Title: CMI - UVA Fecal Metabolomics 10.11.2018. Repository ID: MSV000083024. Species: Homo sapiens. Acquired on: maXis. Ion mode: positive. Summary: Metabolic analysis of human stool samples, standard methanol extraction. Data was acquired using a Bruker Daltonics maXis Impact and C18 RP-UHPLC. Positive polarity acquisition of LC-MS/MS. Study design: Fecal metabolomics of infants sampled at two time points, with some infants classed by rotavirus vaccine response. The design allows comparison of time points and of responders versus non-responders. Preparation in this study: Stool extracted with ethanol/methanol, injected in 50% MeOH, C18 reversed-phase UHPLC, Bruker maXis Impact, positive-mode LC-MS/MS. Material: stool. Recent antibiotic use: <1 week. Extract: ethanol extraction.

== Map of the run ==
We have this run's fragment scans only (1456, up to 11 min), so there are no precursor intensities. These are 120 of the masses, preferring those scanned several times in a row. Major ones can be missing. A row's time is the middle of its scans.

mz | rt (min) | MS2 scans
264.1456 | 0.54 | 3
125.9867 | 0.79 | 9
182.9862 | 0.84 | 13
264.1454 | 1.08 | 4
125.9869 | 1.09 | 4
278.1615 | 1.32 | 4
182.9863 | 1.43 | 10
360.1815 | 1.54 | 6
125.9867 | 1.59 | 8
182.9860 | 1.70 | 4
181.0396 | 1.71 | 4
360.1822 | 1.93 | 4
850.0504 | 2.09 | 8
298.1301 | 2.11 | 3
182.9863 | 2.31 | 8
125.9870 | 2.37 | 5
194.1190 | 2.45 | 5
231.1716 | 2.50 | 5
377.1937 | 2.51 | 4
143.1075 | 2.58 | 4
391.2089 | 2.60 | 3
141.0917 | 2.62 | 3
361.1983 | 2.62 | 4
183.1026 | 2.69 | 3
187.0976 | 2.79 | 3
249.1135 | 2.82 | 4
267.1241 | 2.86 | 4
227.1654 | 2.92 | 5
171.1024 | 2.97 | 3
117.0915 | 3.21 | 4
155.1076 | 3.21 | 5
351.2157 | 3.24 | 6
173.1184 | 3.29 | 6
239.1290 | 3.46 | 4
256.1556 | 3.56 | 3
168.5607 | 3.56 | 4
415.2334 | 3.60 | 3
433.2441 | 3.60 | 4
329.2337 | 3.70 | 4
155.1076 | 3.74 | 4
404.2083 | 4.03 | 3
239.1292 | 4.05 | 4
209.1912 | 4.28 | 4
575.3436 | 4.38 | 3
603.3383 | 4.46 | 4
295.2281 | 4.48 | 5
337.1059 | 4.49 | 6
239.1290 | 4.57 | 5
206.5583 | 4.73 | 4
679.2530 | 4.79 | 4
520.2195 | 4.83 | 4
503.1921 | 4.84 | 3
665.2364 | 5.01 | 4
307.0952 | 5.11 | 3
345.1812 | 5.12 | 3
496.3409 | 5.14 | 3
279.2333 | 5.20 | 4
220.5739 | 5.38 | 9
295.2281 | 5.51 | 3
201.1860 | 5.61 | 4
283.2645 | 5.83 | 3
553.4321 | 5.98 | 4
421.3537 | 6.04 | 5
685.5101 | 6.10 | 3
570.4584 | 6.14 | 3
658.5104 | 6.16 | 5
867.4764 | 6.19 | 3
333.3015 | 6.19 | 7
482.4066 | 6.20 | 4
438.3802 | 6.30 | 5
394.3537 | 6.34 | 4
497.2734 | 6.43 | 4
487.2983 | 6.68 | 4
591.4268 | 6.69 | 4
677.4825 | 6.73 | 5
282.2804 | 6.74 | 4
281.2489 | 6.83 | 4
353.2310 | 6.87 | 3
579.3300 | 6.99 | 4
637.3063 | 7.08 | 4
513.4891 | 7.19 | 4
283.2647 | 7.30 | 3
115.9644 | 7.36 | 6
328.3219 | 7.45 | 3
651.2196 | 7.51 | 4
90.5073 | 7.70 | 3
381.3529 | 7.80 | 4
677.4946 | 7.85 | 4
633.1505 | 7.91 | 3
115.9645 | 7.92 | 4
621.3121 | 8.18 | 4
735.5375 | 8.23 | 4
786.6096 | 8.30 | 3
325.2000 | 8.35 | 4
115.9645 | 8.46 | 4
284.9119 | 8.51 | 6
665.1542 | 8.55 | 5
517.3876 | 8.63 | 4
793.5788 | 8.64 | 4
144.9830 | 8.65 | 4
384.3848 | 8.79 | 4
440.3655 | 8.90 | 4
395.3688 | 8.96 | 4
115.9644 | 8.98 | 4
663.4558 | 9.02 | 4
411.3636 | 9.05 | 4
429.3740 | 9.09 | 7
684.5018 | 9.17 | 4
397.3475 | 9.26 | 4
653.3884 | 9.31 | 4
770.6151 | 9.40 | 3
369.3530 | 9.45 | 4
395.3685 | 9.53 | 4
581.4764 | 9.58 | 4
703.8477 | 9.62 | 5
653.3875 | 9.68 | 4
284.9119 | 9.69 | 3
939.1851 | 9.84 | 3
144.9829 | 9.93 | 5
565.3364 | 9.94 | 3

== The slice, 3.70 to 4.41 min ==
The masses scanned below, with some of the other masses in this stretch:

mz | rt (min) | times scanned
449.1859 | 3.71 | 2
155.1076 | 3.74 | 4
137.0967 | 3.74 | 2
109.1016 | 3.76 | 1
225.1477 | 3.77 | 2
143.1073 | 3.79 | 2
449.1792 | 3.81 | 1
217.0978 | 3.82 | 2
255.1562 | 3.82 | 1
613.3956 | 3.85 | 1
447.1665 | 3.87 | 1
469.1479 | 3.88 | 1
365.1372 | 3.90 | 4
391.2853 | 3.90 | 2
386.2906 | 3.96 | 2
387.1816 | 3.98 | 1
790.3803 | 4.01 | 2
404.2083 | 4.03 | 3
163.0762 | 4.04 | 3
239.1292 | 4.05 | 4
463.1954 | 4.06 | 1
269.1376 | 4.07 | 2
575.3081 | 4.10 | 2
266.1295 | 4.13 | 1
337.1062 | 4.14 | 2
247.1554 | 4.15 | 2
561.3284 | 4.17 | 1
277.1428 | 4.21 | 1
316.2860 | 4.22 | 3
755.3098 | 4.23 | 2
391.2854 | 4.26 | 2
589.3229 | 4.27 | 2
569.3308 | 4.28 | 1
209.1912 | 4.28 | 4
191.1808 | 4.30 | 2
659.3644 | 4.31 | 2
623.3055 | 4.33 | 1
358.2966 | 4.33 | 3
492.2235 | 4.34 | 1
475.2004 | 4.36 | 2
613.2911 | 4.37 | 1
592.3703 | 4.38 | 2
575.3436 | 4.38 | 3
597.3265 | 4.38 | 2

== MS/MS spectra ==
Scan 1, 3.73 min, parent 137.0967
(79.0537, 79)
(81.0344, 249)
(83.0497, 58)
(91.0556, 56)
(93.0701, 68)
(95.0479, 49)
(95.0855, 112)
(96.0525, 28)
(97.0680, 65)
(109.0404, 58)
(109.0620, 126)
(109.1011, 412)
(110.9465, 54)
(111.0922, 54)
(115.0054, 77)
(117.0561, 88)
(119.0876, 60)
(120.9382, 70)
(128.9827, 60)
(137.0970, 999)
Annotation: Ion formula C9H13O+; adduct and structure open.
Assigned peaks:
  79.0537 C6H7+
  81.0344 C5H5O+
  83.0497 C5H7O+
  91.0556 C7H7+
  93.0701 C7H9+
  95.0855 C7H11+
  109.1011 C8H13+
  137.0970 precursor
Possible structures for C9H12O [M+H]+ (probability):
  7% 1-methyl-4,5,6,6a-tetrahydro-1H-pentalen-2-one, CC1C(=O)C=C2CCCC21
  4% 4-ethenylcyclohexene-1-carbaldehyde, C=CC1CC=C(C=O)CC1
  4% 3-(2-methylprop-2-enyl)cyclopent-2-en-1-one, C=C(C)CC1=CC(=O)CC1
  85% something else

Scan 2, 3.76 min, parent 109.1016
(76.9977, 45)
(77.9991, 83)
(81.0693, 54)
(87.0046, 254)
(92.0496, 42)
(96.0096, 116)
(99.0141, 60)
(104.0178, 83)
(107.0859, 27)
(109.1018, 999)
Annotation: Ion formula C8H13+; adduct and structure open. A better scan would help confirm this.

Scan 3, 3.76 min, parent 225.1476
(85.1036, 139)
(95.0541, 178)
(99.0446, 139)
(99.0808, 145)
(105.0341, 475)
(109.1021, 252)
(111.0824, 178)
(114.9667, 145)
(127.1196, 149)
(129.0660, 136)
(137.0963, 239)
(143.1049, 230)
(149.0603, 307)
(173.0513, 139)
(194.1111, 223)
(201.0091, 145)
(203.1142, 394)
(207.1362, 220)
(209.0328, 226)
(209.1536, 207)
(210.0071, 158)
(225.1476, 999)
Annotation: Precursor loses H2O to 207.1362. Low-mass fragments fit 109.1021 C8H13+.

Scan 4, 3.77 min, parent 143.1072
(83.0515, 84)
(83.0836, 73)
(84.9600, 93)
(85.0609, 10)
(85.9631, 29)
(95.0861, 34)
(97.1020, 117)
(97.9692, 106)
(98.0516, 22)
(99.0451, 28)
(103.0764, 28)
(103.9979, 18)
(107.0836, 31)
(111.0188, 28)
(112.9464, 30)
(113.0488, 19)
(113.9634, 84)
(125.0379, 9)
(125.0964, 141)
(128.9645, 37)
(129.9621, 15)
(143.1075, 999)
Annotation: Ion formula C8H15O2+; adduct and structure open.

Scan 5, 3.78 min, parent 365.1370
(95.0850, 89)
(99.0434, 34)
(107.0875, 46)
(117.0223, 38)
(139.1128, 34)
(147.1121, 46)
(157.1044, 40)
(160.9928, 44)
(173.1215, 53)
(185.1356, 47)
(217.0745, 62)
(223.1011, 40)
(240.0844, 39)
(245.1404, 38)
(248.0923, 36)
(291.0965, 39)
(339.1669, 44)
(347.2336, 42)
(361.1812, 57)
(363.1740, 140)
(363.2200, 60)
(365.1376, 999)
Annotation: Low-mass fragments fit 147.1121 C6H15N2O2+, 139.1128 C9H15O+.

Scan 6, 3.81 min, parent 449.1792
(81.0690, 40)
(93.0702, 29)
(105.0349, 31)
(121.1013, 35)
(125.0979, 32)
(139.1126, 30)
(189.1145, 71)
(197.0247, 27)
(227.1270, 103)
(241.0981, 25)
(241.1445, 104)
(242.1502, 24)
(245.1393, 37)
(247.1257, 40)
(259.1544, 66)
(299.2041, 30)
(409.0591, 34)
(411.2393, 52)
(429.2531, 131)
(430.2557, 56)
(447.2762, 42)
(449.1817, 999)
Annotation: Best ion formula, uncertain: C21H30NaO9+. A better scan would help confirm this.

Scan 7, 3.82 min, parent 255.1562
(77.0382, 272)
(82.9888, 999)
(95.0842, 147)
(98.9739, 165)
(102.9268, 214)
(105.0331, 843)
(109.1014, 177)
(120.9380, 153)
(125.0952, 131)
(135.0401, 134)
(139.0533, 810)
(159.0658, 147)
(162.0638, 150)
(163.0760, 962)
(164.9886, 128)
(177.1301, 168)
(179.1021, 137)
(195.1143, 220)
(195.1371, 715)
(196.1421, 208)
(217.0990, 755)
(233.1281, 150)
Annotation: Best ion formula, uncertain: C12H24NaO4+. A better scan would help confirm this.

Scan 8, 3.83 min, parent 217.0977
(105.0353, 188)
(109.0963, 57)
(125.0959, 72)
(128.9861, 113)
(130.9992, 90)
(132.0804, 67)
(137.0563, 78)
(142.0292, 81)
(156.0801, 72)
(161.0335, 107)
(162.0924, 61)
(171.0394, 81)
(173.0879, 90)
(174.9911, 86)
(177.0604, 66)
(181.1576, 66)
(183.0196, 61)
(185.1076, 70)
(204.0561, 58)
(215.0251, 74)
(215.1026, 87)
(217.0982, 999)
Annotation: C12H13N2O2+; most likely C12H12N2O2 as [M+H]+. No structure assigned.

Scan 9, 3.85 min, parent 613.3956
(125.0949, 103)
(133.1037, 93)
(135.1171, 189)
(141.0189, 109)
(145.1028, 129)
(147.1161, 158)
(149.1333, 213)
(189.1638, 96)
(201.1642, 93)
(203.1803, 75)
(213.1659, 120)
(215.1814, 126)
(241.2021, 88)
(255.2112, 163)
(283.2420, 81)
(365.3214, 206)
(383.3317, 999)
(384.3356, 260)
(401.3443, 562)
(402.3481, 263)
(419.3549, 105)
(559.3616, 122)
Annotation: C33H57O10+; most likely C33H56O10 as [M+H]+. No structure assigned. Class: Steroids and steroid derivatives.
Assigned peaks:
  135.1171 C10H15+
  141.0189 C6H5O4+
  147.1161 C11H15+
  149.1333 C11H17+
  189.1638 C14H21+
  201.1642 C15H21+
  203.1803 C15H23+
  215.1814 C16H23+
  255.2112 C19H27+
  283.2420 C21H31+
  383.3317 C27H43O+
  401.3443 C27H45O2+
  419.3549 C27H47O3+
  559.3616 C33H51O7+

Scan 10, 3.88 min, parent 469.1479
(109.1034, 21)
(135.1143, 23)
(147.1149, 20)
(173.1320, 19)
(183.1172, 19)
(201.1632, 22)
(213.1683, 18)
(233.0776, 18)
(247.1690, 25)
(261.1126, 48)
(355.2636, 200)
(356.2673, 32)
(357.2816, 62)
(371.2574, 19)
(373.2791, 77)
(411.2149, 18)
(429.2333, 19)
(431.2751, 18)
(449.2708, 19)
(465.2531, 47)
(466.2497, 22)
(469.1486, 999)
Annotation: Ion formula C23H26NaO9+; adduct and structure open. This ion alone may not settle the call.

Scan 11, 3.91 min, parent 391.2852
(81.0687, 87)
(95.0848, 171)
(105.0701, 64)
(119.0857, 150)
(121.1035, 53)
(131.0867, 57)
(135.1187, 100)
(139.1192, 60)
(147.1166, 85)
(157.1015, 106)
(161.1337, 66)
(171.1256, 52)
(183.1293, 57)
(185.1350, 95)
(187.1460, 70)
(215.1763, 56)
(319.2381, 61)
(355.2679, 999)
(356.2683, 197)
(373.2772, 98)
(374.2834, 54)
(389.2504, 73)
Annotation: Ion formula C24H39O4+; adduct and structure open.

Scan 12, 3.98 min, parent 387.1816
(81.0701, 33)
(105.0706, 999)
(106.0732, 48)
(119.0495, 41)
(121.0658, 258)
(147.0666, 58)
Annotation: C22H27O6+; most likely C22H26O6 as [M+H]+. No structure assigned.
Assigned peaks:
  105.0706 C8H9+
  119.0495 C8H7O+
  121.0658 C8H9O+
  147.0666 C6H11O4+
Possible structures for C22H26O6 [M+H]+ (probability):
  51% Cc1ccc(C2OC3COC(c4ccc(C)cc4)OC3C(C(O)CO)O2)cc1
  5% Cc1ccc(C2OCC(C3OC(c4ccc(C)cc4)OC3C(O)CO)O2)cc1
  4% Cc1ccc(C2OCC(C(O)C(O)C3COC(c4ccc(C)cc4)O3)O2)cc1
  40% something else

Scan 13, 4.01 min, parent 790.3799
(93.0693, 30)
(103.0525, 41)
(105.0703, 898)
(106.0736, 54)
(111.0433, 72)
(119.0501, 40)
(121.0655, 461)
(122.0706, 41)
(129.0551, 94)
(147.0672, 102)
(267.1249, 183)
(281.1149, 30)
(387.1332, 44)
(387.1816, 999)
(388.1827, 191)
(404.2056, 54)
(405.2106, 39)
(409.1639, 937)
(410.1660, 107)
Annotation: Comes out with scan 12, and together they fit one molecule, C22H26O6, as [M+H]+ there and [2M+NH4]+ here. So this ion is probably C44H56NO12+.
Assigned peaks:
  105.0703 C8H9+
  111.0433 C6H7O2+
  119.0501 C8H7O+
  121.0655 C8H9O+
  129.0551 C6H9O3+
  147.0672 C9H9NO+•
  267.1249 C14H19O5+
  387.1816 C22H27O6+
  404.2056 C22H30NO6+
  409.1639 C24H25O6+

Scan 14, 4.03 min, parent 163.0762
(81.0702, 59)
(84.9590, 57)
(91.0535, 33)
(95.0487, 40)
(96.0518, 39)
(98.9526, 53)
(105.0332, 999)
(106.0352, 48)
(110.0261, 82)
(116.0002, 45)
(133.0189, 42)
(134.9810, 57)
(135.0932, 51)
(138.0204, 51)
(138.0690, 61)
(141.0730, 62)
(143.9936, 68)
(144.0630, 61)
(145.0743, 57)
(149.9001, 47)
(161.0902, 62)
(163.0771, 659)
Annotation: Formula candidates: C10H11O2+ 0.83. Assuming C10H11O2+: peaks explained: 105.0332 C7H5O+, 95.0487 C6H7O+, 81.0702 C6H9+.

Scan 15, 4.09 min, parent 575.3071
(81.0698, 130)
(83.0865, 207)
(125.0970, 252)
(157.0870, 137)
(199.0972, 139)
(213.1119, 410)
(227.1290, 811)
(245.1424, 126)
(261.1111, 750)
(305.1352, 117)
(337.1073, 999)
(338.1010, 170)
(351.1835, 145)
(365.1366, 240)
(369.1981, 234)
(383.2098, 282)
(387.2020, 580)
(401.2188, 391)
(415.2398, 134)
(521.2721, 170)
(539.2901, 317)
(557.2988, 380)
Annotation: Best ion formula, uncertain: C28H47O12+.
Assigned peaks:
  81.0698 C6H9+
  83.0865 C6H11+
  125.0970 C8H13O+
  157.0870 C8H13O3+
  199.0972 C10H15O4+
  213.1119 C11H17O4+
  227.1290 C12H19O4+
  261.1111 C15H17O4+
  305.1352 C24H17+
  351.1835 C19H27O6+
  383.2098 C20H31O7+
  387.2020 C19H31O8+
  401.2188 C20H33O8+
  521.2721 C28H41O9+
  539.2901 C28H43O10+
  557.2988 C28H45O11+

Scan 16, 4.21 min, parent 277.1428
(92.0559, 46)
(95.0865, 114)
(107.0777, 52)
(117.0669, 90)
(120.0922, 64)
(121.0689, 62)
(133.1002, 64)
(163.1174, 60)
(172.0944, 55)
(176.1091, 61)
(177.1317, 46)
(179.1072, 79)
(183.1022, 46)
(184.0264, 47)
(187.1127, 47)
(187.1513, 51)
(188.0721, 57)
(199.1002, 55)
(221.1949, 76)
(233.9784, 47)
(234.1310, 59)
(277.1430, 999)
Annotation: Best ion formula, uncertain: C14H22NaO4+. A better scan would help confirm this.

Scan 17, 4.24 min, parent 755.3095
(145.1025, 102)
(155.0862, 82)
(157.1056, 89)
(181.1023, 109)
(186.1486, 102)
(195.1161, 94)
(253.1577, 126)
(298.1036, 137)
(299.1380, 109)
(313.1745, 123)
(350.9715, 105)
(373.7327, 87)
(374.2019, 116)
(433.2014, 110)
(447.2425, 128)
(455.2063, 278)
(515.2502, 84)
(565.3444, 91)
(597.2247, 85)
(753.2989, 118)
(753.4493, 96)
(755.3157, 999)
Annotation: Low-mass fragments fit 155.0862 C12H11+, 145.1025 C11H13+.

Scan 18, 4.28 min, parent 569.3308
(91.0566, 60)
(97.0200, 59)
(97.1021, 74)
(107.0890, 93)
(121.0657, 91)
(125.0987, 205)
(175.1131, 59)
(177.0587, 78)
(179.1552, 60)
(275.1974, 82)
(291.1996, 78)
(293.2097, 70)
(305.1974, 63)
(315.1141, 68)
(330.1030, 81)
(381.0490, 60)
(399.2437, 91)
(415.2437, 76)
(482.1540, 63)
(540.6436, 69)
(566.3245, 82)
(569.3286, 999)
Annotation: Ion formula C28H50NaO10+; adduct and structure open. This ion alone may not settle the call.

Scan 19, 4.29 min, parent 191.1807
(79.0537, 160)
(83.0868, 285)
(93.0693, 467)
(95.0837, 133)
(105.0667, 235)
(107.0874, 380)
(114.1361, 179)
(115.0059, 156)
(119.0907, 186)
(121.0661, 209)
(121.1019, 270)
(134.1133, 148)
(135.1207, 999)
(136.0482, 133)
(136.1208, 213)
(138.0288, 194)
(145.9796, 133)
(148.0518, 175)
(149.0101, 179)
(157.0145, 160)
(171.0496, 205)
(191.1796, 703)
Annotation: Best ion formula, uncertain: C14H23+. Some main peaks are unassigned, so the spectrum may be mixed.

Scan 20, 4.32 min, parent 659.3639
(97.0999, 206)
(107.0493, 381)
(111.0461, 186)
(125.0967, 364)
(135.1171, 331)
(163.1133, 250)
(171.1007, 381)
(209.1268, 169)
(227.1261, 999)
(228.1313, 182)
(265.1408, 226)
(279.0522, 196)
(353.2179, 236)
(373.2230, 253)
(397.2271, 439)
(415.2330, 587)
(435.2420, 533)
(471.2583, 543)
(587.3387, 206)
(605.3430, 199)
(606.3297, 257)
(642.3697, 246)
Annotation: Best ion formula, uncertain: C33H55O13+. A better scan would help confirm this.

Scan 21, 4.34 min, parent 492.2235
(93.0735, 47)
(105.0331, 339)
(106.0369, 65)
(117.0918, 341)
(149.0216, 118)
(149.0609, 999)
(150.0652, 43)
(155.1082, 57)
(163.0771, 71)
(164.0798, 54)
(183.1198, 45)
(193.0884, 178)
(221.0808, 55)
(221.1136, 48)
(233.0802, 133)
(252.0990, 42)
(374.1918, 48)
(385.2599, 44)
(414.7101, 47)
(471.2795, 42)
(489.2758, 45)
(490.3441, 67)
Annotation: C25H34NO9+; most likely C25H30O9 as [M+NH4]+. No structure assigned. A better scan would help confirm this.
Assigned peaks:
  105.0331 C7H5O+
  117.0918 C6H13O2+
  149.0609 C9H9O2+
  193.0884 C14H11N+•
  221.0808 C12H13O4+
  233.0802 C13H13O4+

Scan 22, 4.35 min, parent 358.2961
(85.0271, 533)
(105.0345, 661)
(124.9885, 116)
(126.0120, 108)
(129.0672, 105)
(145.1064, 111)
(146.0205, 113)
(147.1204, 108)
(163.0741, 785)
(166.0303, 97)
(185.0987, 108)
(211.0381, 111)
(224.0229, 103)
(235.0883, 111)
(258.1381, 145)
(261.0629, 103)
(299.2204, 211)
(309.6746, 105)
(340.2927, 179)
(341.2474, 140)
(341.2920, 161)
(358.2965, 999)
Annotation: Ion formula C20H40NO4+; adduct and structure open. A better scan would help confirm this.

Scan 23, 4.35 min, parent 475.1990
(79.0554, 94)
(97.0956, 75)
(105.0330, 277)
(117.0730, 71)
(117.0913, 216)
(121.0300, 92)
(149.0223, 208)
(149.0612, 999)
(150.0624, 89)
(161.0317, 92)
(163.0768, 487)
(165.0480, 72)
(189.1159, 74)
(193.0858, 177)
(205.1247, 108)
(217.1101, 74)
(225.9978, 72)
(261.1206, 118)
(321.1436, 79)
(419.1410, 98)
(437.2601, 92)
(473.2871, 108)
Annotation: Elutes with scan 21, and the two masses fit one molecule, C25H30O9, as [M+NH4]+ there and [M+H]+ here. That would make the ion C25H31O9+.
Assigned peaks:
  79.0554 C6H7+
  105.0330 C7H5O+
  117.0913 C6H13O2+
  149.0223 C8H5O3+
  149.0612 C9H9O2+
  163.0768 C10H11O2+
  193.0858 C11H13O3+
Possible structures for C25H30O9 [M+H]+ (probability):
  28% O=C(OCCOCCOCCOCCOCCOC(=O)c1ccccc1)C(=O)c1ccccc1
  72% something else

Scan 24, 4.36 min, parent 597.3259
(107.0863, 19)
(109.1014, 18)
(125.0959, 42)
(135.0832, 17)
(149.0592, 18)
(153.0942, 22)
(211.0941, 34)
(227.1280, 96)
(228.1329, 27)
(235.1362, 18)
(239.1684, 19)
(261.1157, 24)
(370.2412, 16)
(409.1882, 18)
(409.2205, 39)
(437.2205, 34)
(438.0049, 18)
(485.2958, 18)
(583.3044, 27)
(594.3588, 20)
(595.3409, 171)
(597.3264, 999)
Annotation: Ion formula C29H50NaO11+; adduct and structure open. This ion alone may not settle the call.

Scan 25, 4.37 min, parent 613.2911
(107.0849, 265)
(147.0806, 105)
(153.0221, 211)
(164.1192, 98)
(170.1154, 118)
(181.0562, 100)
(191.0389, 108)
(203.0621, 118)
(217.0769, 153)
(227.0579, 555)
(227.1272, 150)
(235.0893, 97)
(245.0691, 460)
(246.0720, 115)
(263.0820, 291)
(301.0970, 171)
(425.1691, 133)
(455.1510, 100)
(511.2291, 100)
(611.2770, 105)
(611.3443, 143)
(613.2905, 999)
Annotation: Not annotated.

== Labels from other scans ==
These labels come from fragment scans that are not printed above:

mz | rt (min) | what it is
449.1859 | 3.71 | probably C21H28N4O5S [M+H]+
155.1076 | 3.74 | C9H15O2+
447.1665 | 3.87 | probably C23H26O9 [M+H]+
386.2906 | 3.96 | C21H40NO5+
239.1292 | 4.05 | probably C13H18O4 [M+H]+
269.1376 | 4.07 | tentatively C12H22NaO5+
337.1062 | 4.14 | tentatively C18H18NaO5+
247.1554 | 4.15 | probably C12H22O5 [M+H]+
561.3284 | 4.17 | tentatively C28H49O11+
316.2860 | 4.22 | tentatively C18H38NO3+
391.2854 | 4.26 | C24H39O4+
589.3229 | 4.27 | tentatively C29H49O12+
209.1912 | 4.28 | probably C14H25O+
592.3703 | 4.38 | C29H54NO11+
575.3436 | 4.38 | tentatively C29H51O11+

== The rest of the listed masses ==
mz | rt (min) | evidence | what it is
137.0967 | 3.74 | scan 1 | C9H13O+
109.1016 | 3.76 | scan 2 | probably C8H13+
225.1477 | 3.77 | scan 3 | not assigned
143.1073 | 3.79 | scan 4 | probably C8H15O2+
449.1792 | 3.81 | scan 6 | tentatively C21H30NaO9+
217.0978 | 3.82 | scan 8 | probably C12H12N2O2 [M+H]+
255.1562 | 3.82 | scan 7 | tentatively C12H24NaO4+
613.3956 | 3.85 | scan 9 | probably C33H56O10 [M+H]+
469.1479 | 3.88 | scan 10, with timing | probably [M+Na]+ of the molecule that gives 447.1665 (C23H26O9)
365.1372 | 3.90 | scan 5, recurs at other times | not assigned (perhaps background, or a peak's tail)
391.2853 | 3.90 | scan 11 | probably C24H39O4+
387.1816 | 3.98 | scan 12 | probably C22H26O6 [M+H]+
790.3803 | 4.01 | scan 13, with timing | probably [2M+NH4]+ of the molecule that gives 387.1816 (C22H26O6)
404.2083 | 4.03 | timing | probably [M+NH4]+ of the molecule that gives 387.1816 (C22H26O6)
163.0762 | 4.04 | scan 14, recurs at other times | not assigned (perhaps background, or a peak's tail)
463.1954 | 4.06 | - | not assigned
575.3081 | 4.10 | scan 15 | tentatively C28H47O12+
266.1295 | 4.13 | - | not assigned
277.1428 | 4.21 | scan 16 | tentatively C14H22NaO4+
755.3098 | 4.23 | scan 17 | not assigned
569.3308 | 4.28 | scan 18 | probably C28H50NaO10+
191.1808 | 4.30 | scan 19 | tentatively C14H23+ (the spectrum may be mixed)
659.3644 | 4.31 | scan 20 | tentatively C33H55O13+
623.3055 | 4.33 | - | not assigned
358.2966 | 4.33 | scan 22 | probably C20H40NO4+
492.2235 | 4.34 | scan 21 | probably C25H30O9 [M+NH4]+
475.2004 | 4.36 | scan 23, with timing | probably [M+H]+ of the molecule that gives 492.2235 (C25H30O9)
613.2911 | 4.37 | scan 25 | not assigned
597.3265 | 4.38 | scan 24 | probably C29H50NaO11+

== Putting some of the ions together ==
- At 3.87 min, 2 masses probably come from one molecule, C23H26O9: 447.1665 [M+H]+ and 469.1479 [M+Na]+.
- At 3.98 min, 3 masses probably come from one molecule, C22H26O6: 387.1816 [M+H]+, 404.2083 [M+NH4]+ and 790.3803 [2M+NH4]+.
- At 4.34 min, 2 masses probably come from one molecule, C25H30O9: 492.2235 [M+NH4]+ and 475.2004 [M+H]+.